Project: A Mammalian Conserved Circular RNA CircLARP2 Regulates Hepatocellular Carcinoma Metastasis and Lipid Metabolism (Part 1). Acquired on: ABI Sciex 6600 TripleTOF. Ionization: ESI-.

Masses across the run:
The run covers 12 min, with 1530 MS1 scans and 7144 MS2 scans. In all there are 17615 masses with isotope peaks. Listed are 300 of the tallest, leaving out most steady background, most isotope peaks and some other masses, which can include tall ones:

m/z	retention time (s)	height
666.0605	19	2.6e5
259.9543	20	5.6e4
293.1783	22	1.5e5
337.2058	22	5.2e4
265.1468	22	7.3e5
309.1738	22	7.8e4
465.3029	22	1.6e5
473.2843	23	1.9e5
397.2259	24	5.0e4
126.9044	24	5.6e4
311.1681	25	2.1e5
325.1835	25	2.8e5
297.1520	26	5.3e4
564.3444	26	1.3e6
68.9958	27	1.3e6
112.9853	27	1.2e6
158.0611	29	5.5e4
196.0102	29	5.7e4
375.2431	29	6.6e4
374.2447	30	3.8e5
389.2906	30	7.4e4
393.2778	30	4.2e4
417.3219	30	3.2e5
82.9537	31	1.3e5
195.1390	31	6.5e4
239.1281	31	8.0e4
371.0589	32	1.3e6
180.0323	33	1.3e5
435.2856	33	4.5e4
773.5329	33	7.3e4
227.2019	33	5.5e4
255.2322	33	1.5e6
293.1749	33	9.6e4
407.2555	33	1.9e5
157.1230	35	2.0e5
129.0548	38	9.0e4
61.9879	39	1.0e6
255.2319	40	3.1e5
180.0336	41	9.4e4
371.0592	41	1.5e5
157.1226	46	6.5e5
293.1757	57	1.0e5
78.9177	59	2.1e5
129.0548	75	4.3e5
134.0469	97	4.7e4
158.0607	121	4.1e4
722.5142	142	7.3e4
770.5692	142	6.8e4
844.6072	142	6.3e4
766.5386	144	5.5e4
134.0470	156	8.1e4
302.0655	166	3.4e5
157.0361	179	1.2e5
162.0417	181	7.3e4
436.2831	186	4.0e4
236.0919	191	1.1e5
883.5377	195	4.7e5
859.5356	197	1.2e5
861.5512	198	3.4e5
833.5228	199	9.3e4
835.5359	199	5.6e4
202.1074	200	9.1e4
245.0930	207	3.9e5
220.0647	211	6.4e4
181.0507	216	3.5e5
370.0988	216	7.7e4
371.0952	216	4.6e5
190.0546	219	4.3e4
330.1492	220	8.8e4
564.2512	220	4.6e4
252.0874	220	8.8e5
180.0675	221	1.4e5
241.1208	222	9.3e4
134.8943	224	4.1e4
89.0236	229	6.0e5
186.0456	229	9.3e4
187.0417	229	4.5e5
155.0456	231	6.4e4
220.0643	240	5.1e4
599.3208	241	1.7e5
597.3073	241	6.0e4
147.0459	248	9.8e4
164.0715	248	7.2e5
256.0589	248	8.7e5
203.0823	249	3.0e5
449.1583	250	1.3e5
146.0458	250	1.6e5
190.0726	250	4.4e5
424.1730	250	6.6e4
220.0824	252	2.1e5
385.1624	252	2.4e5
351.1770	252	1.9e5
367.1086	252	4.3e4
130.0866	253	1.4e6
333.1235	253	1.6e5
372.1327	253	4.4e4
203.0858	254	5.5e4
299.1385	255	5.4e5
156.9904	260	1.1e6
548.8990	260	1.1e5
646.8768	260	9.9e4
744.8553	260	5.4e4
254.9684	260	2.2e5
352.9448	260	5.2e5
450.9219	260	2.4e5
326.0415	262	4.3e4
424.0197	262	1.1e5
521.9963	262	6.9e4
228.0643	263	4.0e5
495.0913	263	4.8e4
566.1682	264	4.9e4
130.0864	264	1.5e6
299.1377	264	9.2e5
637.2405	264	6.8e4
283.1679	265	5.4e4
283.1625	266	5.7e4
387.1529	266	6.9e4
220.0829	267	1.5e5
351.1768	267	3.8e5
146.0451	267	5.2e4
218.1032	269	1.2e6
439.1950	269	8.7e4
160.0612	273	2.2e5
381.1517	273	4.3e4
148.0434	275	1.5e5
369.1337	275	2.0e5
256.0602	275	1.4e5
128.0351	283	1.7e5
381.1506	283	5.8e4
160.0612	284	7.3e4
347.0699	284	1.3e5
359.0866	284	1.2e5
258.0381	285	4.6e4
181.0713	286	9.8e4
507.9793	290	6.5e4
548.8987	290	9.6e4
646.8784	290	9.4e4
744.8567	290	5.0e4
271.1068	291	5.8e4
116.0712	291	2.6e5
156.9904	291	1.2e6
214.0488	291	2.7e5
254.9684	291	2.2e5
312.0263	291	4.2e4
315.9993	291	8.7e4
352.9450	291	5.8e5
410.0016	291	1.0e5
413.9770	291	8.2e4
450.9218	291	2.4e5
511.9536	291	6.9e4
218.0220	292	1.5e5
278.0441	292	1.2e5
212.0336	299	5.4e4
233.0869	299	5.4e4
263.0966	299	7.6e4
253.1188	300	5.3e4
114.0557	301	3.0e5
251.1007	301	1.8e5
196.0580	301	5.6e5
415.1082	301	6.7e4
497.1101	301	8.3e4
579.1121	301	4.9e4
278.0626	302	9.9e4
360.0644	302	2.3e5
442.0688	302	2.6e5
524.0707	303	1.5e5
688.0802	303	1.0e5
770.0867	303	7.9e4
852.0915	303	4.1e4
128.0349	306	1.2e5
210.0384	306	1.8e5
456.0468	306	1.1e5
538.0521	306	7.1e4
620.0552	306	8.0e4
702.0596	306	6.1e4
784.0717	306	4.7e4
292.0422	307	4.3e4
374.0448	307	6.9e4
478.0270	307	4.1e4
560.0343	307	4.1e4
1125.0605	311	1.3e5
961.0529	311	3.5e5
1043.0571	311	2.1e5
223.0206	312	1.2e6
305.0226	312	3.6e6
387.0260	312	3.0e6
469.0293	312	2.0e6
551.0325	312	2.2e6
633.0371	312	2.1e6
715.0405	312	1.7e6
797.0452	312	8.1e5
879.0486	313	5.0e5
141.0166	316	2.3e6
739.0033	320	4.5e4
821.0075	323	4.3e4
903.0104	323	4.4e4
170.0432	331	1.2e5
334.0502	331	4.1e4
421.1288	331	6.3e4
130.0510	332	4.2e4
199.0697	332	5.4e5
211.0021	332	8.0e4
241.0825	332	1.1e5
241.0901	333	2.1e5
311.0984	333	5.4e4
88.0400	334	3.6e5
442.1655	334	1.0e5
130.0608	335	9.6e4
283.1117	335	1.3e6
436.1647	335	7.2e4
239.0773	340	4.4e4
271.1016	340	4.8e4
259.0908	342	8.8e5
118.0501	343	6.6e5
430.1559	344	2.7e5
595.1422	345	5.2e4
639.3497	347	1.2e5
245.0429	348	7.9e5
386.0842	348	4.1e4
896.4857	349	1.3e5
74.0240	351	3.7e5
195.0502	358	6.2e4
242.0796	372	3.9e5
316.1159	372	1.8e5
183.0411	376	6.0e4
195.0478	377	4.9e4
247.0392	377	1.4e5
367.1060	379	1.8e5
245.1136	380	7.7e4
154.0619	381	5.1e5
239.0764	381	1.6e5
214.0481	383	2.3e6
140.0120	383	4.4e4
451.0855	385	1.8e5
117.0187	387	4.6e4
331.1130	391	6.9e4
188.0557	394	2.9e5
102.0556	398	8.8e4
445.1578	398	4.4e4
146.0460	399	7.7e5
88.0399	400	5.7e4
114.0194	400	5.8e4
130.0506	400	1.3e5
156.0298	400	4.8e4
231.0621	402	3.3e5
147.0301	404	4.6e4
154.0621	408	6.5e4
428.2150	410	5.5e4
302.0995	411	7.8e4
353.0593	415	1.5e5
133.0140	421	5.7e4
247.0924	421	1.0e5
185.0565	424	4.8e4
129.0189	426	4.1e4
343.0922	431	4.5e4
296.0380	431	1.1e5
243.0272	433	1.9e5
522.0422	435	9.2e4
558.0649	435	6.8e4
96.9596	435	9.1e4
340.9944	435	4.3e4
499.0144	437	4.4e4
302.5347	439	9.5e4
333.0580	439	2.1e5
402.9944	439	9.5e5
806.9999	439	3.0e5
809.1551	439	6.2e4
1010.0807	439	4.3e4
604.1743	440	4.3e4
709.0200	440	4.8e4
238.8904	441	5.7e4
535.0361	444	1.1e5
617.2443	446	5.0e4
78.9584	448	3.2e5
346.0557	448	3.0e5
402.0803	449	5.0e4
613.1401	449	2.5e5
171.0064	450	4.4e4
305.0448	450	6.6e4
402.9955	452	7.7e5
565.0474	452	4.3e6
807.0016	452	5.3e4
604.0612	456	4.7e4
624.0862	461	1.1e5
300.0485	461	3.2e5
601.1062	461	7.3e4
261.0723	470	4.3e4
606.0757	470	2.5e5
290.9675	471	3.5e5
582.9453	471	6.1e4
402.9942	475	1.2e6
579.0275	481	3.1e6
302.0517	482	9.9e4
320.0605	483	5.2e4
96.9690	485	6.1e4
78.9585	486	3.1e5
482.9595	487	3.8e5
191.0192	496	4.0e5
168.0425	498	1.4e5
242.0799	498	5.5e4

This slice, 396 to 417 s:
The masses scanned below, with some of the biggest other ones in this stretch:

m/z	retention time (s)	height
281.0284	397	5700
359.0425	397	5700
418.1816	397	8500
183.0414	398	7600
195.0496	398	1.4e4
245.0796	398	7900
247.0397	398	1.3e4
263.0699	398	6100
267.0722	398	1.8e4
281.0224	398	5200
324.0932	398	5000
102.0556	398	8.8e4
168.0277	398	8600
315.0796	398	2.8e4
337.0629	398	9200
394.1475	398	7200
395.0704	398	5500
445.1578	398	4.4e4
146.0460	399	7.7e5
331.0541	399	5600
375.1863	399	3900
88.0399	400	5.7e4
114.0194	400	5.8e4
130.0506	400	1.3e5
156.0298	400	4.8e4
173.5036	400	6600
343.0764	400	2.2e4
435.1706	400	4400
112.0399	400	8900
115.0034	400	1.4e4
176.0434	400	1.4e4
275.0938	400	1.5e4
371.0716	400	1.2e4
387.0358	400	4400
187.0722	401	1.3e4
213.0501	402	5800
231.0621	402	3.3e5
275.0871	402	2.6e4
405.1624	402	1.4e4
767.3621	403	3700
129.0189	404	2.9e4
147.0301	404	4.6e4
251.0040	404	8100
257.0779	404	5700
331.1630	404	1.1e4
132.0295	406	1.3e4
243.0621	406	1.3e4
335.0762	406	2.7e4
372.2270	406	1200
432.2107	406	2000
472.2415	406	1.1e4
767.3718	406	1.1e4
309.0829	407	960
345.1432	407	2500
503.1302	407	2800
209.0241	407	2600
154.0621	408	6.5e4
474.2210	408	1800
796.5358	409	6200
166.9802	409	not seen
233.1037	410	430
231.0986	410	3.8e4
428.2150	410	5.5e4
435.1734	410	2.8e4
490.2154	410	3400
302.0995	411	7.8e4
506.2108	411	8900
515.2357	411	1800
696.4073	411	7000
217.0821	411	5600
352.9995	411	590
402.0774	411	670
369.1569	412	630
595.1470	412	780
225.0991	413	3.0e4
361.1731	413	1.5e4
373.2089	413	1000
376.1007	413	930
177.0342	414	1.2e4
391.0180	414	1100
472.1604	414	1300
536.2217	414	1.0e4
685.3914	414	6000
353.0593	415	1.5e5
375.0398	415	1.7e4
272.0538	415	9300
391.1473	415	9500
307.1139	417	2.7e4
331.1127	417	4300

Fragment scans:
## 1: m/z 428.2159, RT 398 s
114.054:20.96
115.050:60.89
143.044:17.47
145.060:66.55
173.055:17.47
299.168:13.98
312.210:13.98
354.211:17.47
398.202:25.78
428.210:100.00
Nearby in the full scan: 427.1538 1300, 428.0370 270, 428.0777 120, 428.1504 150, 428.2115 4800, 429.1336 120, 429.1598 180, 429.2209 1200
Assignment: No formula scored well. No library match.

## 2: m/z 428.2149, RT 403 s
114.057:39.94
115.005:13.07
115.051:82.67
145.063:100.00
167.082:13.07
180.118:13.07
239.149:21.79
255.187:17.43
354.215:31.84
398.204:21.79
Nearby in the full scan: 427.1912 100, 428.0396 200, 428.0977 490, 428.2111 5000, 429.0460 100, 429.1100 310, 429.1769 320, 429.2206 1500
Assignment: Neutral losses: CH2O to 398.204, C2H2O3 to 354.215. Small ions: 115.005 C4H3O4-, 114.057 C5H8NO2-. No formula scored well. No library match.

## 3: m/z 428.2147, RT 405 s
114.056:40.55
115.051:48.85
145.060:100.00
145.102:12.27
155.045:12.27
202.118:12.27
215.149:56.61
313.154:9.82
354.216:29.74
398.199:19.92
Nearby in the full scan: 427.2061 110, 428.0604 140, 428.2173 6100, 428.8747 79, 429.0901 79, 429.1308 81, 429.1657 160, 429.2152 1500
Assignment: Neutral losses: C2H2O3 to 354.216. Small ions: 145.102 C11H13-, 114.056 C5H8NO2-. No formula scored well. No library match.

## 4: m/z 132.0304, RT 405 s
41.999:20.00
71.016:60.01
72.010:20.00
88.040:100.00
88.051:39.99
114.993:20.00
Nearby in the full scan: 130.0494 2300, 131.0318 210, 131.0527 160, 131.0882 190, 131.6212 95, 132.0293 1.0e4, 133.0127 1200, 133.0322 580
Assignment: The ion is C4H6NO4-. Estimated probability 0.90. Class: Carboxylic acids and derivatives. A better scan would help confirm this.
Annotated peaks:
m/z 88.040 C3H6NO2- (CO2 lost)
m/z 72.010 C2H2NO2- (C2H4O2 lost)
m/z 41.999 CNO- (C3H6O3 lost)

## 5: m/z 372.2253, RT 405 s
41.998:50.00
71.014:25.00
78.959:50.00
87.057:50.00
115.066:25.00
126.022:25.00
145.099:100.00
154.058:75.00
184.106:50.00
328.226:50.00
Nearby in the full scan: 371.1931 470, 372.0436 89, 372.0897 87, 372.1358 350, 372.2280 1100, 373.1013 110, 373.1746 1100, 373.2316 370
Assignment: Small ions: 87.057 C3H7N2O-, 71.014 C3H3O2-. No formula scored well. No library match.

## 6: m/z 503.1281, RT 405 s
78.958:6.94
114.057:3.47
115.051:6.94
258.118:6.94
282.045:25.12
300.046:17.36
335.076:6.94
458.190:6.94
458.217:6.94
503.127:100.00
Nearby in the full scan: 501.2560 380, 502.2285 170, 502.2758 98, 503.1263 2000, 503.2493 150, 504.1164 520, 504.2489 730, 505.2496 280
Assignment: C16H28N2O14P-; most likely C16H29N2O14P as [M-H]-. No structure assigned. A better scan would help confirm this. Estimated probability 0.87.
Annotated peaks:
m/z 503.127 C16H28N2O14P- (precursor)
m/z 335.076 C9H20O11P- (C7H8N2O3 lost)
m/z 282.045 C8H12NO10-
m/z 258.118 C8H20NO8-
m/z 115.051 C4H7N2O2-
m/z 78.958 O3P-
Chance of each structure for C16H29N2O14P [M-H]-:
CC(=O)NC1C(OP(=O)(O)OC2OC(CO)C(O)C(O)C2NC(C)=O)OC(CO)C(O)C1O: 16%
diacetylchitobiose-6'-phosphate, CC(=O)NC1C(O)OC(CO)C(OC2OC(COP(=O)(O)O)C(O)C(O)C2NC(C)=O)C1O: 13%
alpha-ManpAc-(1-P-6)-ManpAc, CC(=O)NC1C(O)OC(COP(=O)(O)OC2OC(CO)C(O)C(O)C2NC(C)=O)C(O)C1O: 10%
CC(=O)NC1C(O)OC(COC2OC(CO)C(OP(=O)(O)O)C(O)C2NC(C)=O)C(O)C1O: 8%
not listed: 53%

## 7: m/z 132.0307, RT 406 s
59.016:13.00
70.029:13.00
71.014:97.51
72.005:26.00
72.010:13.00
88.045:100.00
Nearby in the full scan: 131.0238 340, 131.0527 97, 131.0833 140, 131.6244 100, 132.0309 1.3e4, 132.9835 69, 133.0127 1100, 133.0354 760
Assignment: The ion is C4H6NO4-. Much of the strong signal is not assigned to this ion.

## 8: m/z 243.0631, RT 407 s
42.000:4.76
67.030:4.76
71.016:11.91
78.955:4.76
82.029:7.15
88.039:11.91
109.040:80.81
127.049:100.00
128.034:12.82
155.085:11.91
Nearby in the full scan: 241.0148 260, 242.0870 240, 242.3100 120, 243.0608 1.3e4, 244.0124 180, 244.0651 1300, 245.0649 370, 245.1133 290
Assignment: The ion is C9H11N2O6-.

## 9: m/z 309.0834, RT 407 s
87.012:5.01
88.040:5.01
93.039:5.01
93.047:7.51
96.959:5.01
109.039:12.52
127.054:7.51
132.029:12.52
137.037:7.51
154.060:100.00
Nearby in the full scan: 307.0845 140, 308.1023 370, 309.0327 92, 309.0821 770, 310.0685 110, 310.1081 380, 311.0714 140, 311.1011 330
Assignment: Small ions: 88.040 C3H6NO2-. No formula scored well. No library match.

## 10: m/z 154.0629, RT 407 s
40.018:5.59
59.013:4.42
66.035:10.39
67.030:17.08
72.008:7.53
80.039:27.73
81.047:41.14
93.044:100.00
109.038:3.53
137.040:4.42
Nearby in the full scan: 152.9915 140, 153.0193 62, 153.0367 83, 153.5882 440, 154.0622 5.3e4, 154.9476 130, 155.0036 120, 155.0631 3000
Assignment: Neutral formula C6H9N3O2 ([M-H]-); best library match histidine, SMILES NC(Cc1cnc[nH]1)C(=O)O. Belongs to Carboxylic acids and derivatives.
Annotated peaks:
m/z 81.047 C4H5N2- (piece *Cc1cnc[nH]1)
m/z 80.039 C4H4N2-•
m/z 72.008 C2H2NO2- (C4H6N2 lost)
m/z 67.030 C3H3N2- (C3H5NO2 lost)
m/z 66.035 C4H4N- (C2H4N2O2 lost)

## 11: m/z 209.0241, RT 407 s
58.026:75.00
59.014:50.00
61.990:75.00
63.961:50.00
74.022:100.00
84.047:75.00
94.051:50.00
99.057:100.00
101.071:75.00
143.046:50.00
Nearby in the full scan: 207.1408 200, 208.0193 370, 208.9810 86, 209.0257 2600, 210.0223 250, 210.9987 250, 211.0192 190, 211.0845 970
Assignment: Small ions: 101.071 C4H9N2O-, 99.057 C4H7N2O-, 84.047 C4H6NO-, 59.014 C2H3O2-. No formula scored well. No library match.

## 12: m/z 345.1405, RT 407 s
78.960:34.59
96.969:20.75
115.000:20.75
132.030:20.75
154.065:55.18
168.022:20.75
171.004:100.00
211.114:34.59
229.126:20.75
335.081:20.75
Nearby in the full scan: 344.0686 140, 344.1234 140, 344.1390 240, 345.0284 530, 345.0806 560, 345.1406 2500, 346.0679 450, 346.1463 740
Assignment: Best ion formula, uncertain: C13H21N4O7-. This ion alone may not settle the call. Estimated probability 0.56.
Annotated peaks:
m/z 171.004 C5H3N2O5- (C8H18N2O2 lost)
m/z 154.065 C11H8N-
m/z 132.030 C4H6NO4-

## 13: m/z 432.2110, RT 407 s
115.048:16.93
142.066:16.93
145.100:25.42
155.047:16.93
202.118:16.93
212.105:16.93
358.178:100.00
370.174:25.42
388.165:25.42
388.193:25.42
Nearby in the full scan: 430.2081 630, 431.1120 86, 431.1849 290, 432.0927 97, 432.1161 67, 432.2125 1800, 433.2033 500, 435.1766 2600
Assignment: Small ions: 142.066 C10H8N-. No formula scored well. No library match.

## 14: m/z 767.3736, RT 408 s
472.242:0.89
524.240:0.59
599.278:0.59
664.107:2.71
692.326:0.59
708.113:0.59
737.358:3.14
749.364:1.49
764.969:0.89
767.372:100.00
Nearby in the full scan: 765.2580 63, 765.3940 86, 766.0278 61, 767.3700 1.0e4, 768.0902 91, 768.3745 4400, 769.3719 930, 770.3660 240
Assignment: Neutral losses: H2O to 749.364, CH2O to 737.358. No formula scored well. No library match.

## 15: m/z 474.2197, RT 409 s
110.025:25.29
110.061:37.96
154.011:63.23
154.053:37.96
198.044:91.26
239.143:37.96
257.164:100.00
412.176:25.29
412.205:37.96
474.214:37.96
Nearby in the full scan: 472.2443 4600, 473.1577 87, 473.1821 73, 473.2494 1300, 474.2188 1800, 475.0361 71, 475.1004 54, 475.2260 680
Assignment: The ion is C19H32N5O9-. This ion alone may not settle the call. Estimated probability 0.90.
Annotated peaks:
m/z 198.044 C11H6N2O2-•
m/z 154.053 C10H6N2-•
m/z 110.061 C6H8NO-
m/z 110.025 C5H4NO2-

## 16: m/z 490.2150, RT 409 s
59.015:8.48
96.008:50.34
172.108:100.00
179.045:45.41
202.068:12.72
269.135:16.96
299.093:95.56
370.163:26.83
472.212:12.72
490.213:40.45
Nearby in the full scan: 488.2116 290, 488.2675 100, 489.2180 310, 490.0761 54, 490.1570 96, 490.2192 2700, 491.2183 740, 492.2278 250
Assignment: Small ions: 59.015 C2H3O2-. No formula scored well. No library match.

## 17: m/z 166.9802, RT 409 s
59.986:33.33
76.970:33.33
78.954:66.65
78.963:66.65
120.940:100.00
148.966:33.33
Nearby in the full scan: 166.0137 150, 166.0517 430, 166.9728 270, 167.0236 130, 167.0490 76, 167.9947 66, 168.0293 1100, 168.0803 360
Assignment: Reads as inorganic or metal-containing ion. Estimated probability 0.65.

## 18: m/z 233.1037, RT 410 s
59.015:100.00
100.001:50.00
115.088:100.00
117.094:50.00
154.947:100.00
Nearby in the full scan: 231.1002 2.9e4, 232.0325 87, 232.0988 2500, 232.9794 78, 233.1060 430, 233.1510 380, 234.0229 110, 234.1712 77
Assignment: Best ion formula, uncertain: C10H17O6-. The spectrum may be mixed.

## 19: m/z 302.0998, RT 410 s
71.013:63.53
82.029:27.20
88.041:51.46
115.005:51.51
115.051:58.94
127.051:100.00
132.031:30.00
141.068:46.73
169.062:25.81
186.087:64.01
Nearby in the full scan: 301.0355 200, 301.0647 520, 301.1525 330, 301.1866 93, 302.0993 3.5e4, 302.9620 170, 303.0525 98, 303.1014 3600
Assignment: The ion is C11H16N3O7-. Estimated probability 1.00. Class: Carboxylic acids and derivatives.
Annotated peaks:
m/z 186.087 C7H12N3O3- (C4H4O4 lost)
m/z 169.062 C7H9N2O3- (C4H7NO4 lost)
m/z 132.031 C4H6NO4- (C7H10N2O3 lost)
m/z 127.051 C5H7N2O2- (C6H9NO5 lost)
m/z 115.051 C4H7N2O2- (C7H9NO5 lost)
m/z 115.005 C4H3O4- (C7H13N3O3 lost)
m/z 88.041 C3H6NO2-
m/z 82.029 C4H4NO-

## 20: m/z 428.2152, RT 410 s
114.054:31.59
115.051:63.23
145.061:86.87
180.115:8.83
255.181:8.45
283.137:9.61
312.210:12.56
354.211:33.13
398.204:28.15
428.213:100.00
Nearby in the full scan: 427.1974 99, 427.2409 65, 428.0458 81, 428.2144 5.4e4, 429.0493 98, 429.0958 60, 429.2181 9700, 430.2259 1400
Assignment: C18H30N5O7-; most likely C18H31N5O7 as [M-H]-. No structure assigned. Estimated probability 0.92.
Annotated peaks:
m/z 428.213 C18H30N5O7- (precursor)
m/z 398.204 C17H28N5O6- (CH2O lost)
m/z 255.181 C12H23N4O2- (C6H7NO5 lost)
m/z 180.115 C9H14N3O-
m/z 145.061 C5H9N2O3-
m/z 115.051 C4H7N2O2-

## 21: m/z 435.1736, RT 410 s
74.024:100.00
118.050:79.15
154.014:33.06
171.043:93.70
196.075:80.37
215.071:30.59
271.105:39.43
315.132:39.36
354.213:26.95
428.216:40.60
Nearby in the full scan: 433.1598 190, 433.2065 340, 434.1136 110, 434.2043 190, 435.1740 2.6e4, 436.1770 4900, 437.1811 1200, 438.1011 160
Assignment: C16H27N4O10-; most likely C16H28N4O10 as [M-H]-. No structure assigned. Estimated probability 0.98.
Annotated peaks:
m/z 215.071 C13H11O3-
m/z 171.043 C9H5N3O-•
m/z 154.014 C6H4NO4-
m/z 118.050 C4H8NO3-
m/z 74.024 C2H4NO2-
Chance of each structure for C16H28N4O10 [M-H]-:
CC(=O)NC1C(NC(=O)CC(N)C(=O)NC(C(=O)O)C(C)O)OC(CO)C(O)C1O (in silico): 11%
not listed: 89%

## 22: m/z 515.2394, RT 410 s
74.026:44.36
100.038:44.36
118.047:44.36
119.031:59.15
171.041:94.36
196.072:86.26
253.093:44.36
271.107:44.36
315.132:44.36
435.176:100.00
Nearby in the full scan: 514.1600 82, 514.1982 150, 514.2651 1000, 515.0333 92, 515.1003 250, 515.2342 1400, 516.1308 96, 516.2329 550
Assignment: Small ions: 74.026 C2H4NO2-. Possible markers: 74.026 (glycinate). No formula scored well. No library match.

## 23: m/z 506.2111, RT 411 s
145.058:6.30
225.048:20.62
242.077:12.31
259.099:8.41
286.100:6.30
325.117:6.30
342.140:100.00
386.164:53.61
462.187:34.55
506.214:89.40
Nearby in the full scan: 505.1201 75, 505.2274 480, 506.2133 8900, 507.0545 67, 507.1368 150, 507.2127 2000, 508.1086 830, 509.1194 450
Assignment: Candidate ion formulas, none certain: C28H32N3O4S-, score 0.10. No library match.

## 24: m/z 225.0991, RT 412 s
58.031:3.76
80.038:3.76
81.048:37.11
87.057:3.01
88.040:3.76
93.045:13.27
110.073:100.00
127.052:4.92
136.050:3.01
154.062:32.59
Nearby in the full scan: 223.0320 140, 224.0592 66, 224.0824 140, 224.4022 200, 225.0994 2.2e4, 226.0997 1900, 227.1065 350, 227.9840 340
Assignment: Level 2: Carnosine | C9H14N4O3 | [M-H]- | NCCC(=O)NC(Cc1c[nH]cn1)C(=O)O.
Annotated peaks:
m/z 154.062 C6H8N3O2- (piece *NC(Cc1c[nH]cn1)C(=O)O)
m/z 136.050 C6H6N3O- (C3H7NO2 lost)
m/z 127.052 C5H7N2O2- (C4H6N2O lost)
m/z 110.073 C5H8N3- (C4H5NO3 lost)
m/z 93.045 C5H5N2- (C4H8N2O3 lost)
m/z 88.040 C3H6NO2- (C6H7N3O lost)
m/z 87.057 C3H7N2O- (C6H6N2O2 lost)

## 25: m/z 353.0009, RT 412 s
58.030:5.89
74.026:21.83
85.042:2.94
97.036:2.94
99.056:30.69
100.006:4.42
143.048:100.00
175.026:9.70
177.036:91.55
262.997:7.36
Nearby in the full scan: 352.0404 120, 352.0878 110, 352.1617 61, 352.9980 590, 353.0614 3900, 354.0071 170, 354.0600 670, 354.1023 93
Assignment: Small ions: 74.026 C2H4NO2-, 58.030 C2H4NO-. Possible markers: 74.026 (glycinate). No formula scored well. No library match. The spectrum may be mixed.

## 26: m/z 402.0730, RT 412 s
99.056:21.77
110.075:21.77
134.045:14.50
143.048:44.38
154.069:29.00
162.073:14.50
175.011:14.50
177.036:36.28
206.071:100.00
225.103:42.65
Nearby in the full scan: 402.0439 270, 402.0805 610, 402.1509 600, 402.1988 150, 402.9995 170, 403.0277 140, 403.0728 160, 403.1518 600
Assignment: Level 4: C16H15F3N3O4S-.
Annotated peaks:
m/z 206.071 C13H8N3-
m/z 143.048 C2H8FN2O4-
m/z 99.056 C4H7N2O-

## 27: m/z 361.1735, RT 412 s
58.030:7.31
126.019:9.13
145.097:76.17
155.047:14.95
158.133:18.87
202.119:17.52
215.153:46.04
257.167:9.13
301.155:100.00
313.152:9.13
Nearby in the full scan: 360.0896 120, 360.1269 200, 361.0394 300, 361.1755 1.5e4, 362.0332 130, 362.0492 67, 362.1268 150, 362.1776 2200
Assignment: Best ion formula, uncertain: C14H25N4O7-. Estimated probability 0.88.
Annotated peaks:
m/z 313.152 C13H21N4O5- (CH4O2 lost)
m/z 202.119 C8H16N3O3- (C6H9NO4 lost)
m/z 155.047 C6H7N2O3-
m/z 145.097 C6H13N2O2-
m/z 126.019 C5H4NO3-
m/z 58.030 C2H4NO-

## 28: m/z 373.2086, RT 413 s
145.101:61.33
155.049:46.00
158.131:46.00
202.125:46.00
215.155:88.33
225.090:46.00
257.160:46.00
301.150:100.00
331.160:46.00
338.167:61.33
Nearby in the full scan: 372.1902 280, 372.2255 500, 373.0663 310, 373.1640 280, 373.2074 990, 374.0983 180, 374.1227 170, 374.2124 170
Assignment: Neutral losses: C3H6 to 331.160. No formula scored well. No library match.

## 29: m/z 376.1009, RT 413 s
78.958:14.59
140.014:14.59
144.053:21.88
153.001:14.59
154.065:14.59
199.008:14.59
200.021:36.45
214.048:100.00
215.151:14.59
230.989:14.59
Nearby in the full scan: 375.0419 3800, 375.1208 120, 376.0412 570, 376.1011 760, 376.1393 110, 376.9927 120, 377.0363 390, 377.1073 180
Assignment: C11H23NO11P-; most likely C11H24NO11P as [M-H]-. No structure assigned. A better scan would help confirm this. Estimated probability 0.79. The spectrum may be mixed.
Annotated peaks:
m/z 230.989 C4H8O9P- (C7H15NO2 lost)
m/z 214.048 C5H13NO6P- (C6H10O5 lost)
m/z 200.021 C7H6NO6-
m/z 154.065 C11H8N-
m/z 78.958 O3P-
Chance of each structure for C11H24NO11P [M-H]-:
NCCOP(=O)(O)OCC(CO)OC1OC(CO)C(O)C(O)C1O (in silico): 8%
NCCOP(=O)(O)OCC(O)COC1OC(CO)C(O)C(O)C1O (in silico): 4%
venerose, NCCOP(=O)(O)OC1C(CO)OC(OCC(O)CO)C(O)C1O: 4%
not listed: 84%

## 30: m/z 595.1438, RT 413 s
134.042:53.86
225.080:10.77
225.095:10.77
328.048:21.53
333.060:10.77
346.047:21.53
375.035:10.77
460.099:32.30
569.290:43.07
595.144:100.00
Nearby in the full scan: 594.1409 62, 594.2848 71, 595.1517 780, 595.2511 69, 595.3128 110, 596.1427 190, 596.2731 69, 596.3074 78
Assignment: Best ion formula, uncertain: C20H24N10O10P-. A better scan would help confirm this.

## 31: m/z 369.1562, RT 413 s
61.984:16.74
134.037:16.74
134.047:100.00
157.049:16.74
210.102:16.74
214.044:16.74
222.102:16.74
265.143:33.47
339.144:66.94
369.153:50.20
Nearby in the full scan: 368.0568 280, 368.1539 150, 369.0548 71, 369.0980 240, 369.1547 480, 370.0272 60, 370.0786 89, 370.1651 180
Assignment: Neutral losses: CH2O to 339.144. Candidate ion formulas, none certain: C19H21N4O4-, score 0.26. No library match.

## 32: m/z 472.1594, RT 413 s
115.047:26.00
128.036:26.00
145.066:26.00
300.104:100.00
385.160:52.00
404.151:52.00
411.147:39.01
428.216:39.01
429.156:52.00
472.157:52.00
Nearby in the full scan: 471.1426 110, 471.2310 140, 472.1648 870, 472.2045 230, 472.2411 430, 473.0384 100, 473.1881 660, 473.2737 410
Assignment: [M-H]- of C20H23N7O7; best candidate, uncertain: Folinic acid, Nc1nc(=O)c2c([nH]1)NCC(CNc1ccc(C(=O)NC(CCC(=O)O)C(=O)O)cc1)N2C=O. Estimated probability 0.58.
Annotated peaks:
m/z 472.157 C20H22N7O7- (precursor)
m/z 429.156 C19H21N6O6- (HNCO lost)
m/z 300.104 C9H14N7O5- (C11H8O2 lost)
m/z 145.066 C10H9O-
m/z 128.036 C5H6NO3-

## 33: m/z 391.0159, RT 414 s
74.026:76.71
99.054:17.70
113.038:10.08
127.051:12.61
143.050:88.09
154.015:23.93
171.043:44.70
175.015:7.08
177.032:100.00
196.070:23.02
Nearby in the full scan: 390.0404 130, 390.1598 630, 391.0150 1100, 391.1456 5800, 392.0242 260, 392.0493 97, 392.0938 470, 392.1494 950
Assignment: Small ions: 154.015 C6H4NO4-, 127.051 C5H7N2O2-, 74.026 C2H4NO2-. Possible markers: 74.026 (glycinate). No formula scored well. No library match. The spectrum may be mixed.

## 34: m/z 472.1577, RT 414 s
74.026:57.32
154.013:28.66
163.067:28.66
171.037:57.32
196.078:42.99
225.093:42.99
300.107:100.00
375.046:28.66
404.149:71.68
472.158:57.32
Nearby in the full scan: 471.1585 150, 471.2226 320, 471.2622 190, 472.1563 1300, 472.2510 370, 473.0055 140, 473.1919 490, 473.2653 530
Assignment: Small ions: 74.026 C2H4NO2-. Possible markers: 74.026 (glycinate). No formula scored well. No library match.

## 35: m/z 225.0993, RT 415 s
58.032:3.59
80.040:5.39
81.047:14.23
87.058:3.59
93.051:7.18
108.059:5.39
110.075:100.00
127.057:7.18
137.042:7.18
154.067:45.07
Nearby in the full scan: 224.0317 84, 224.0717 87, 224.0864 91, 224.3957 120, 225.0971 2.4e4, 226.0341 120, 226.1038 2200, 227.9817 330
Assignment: The ion is C9H13N4O3-. A better scan would help confirm this. Much of the strong signal is not assigned to this ion.

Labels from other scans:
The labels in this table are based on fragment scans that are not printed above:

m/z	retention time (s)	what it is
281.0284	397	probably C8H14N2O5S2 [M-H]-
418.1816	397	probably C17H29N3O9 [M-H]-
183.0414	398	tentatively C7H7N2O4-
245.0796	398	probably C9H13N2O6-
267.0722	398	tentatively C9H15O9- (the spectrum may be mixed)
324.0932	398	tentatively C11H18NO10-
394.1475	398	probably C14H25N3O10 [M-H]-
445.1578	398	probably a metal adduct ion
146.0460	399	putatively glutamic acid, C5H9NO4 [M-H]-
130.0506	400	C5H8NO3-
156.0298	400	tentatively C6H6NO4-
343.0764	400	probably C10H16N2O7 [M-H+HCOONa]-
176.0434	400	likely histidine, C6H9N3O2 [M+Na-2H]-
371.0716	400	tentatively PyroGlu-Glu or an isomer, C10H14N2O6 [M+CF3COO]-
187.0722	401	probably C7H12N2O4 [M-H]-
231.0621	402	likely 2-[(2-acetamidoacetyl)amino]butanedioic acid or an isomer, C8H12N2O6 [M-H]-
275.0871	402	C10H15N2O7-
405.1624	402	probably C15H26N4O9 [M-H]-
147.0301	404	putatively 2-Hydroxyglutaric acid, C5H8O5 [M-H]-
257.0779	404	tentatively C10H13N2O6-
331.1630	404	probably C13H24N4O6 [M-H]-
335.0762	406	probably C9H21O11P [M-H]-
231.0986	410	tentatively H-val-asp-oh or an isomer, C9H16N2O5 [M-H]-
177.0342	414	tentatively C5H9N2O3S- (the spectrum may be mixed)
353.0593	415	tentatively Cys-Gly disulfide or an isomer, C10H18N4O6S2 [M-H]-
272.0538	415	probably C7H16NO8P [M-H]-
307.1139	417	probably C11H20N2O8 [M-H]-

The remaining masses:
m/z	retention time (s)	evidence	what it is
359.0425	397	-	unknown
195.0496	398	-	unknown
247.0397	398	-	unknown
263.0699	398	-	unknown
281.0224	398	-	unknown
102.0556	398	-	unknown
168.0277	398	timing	probably [M+Na-2H]- of the molecule that gives 146.0460 (putatively glutamic acid)
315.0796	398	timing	probably [2M+Na-2H]- of the molecule that gives 146.0460 (putatively glutamic acid)
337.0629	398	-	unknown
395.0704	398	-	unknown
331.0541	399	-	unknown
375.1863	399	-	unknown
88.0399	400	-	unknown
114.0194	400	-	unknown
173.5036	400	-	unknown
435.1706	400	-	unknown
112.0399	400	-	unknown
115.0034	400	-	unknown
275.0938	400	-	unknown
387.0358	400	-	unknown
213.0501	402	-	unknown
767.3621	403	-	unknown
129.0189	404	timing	probably [M-H-H2O]- of the molecule that gives 147.0301 (putatively 2-Hydroxyglutaric acid)
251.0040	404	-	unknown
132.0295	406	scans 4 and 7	probably C4H6NO4-
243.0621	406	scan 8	probably C9H11N2O6-
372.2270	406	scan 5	unknown
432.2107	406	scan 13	unknown
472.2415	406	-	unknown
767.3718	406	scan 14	unknown
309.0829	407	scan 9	unknown
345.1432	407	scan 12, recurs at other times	tentatively C13H21N4O7- (perhaps background, or a peak's tail)
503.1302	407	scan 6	probably C16H29N2O14P [M-H]-
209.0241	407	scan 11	unknown
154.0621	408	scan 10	putatively histidine, C6H9N3O2 [M-H]-
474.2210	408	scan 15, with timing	probably [M+HCOO]- of the molecule that gives 428.2150 (C18H31N5O7)
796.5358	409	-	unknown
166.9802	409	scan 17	probably an inorganic or metal-containing ion (not in the survey scan, so doubtful)
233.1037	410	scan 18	tentatively C10H17O6- (the spectrum may be mixed)
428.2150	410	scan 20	probably C18H31N5O7 [M-H]-
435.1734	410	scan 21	probably C16H28N4O10 [M-H]-
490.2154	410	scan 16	unknown
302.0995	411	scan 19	C11H16N3O7-
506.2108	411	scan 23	unknown
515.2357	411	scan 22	unknown
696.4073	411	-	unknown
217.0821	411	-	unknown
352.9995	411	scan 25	unknown
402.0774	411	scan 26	C16H15F3N3O4S-
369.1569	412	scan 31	unknown
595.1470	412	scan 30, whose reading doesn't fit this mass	unknown
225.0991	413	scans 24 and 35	putatively Carnosine, C9H14N4O3 [M-H]-
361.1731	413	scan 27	tentatively C14H25N4O7-
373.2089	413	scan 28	unknown
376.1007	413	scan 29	probably C11H24NO11P [M-H]- (the spectrum may be mixed)
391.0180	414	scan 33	unknown
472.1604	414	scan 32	tentatively Folinic acid, C20H23N7O7 [M-H]-
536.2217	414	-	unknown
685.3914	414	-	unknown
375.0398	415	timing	probably [M+Na-2H]- of the molecule that gives 353.0593 (tentatively Cys-Gly disulfide or an isomer)
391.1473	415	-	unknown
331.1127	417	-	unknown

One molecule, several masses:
- At 399 s, 3 masses probably come from one molecule, putatively glutamic acid (C5H9NO4): 146.0460 [M-H]-, 168.0277 [M+Na-2H]- and 315.0796 [2M+Na-2H]-.
- At 404 s, 2 masses probably come from one molecule, putatively 2-Hydroxyglutaric acid (C5H8O5): 147.0301 [M-H]- and 129.0189 [M-H-H2O]-.
- At 410 s, 2 masses probably come from one molecule, C18H31N5O7: 428.2150 [M-H]- and 474.2210 [M+HCOO]-.
- At 415 s, 2 masses probably come from one molecule, tentatively Cys-Gly disulfide or an isomer (C10H18N4O6S2): 353.0593 [M-H]- and 375.0398 [M+Na-2H]-.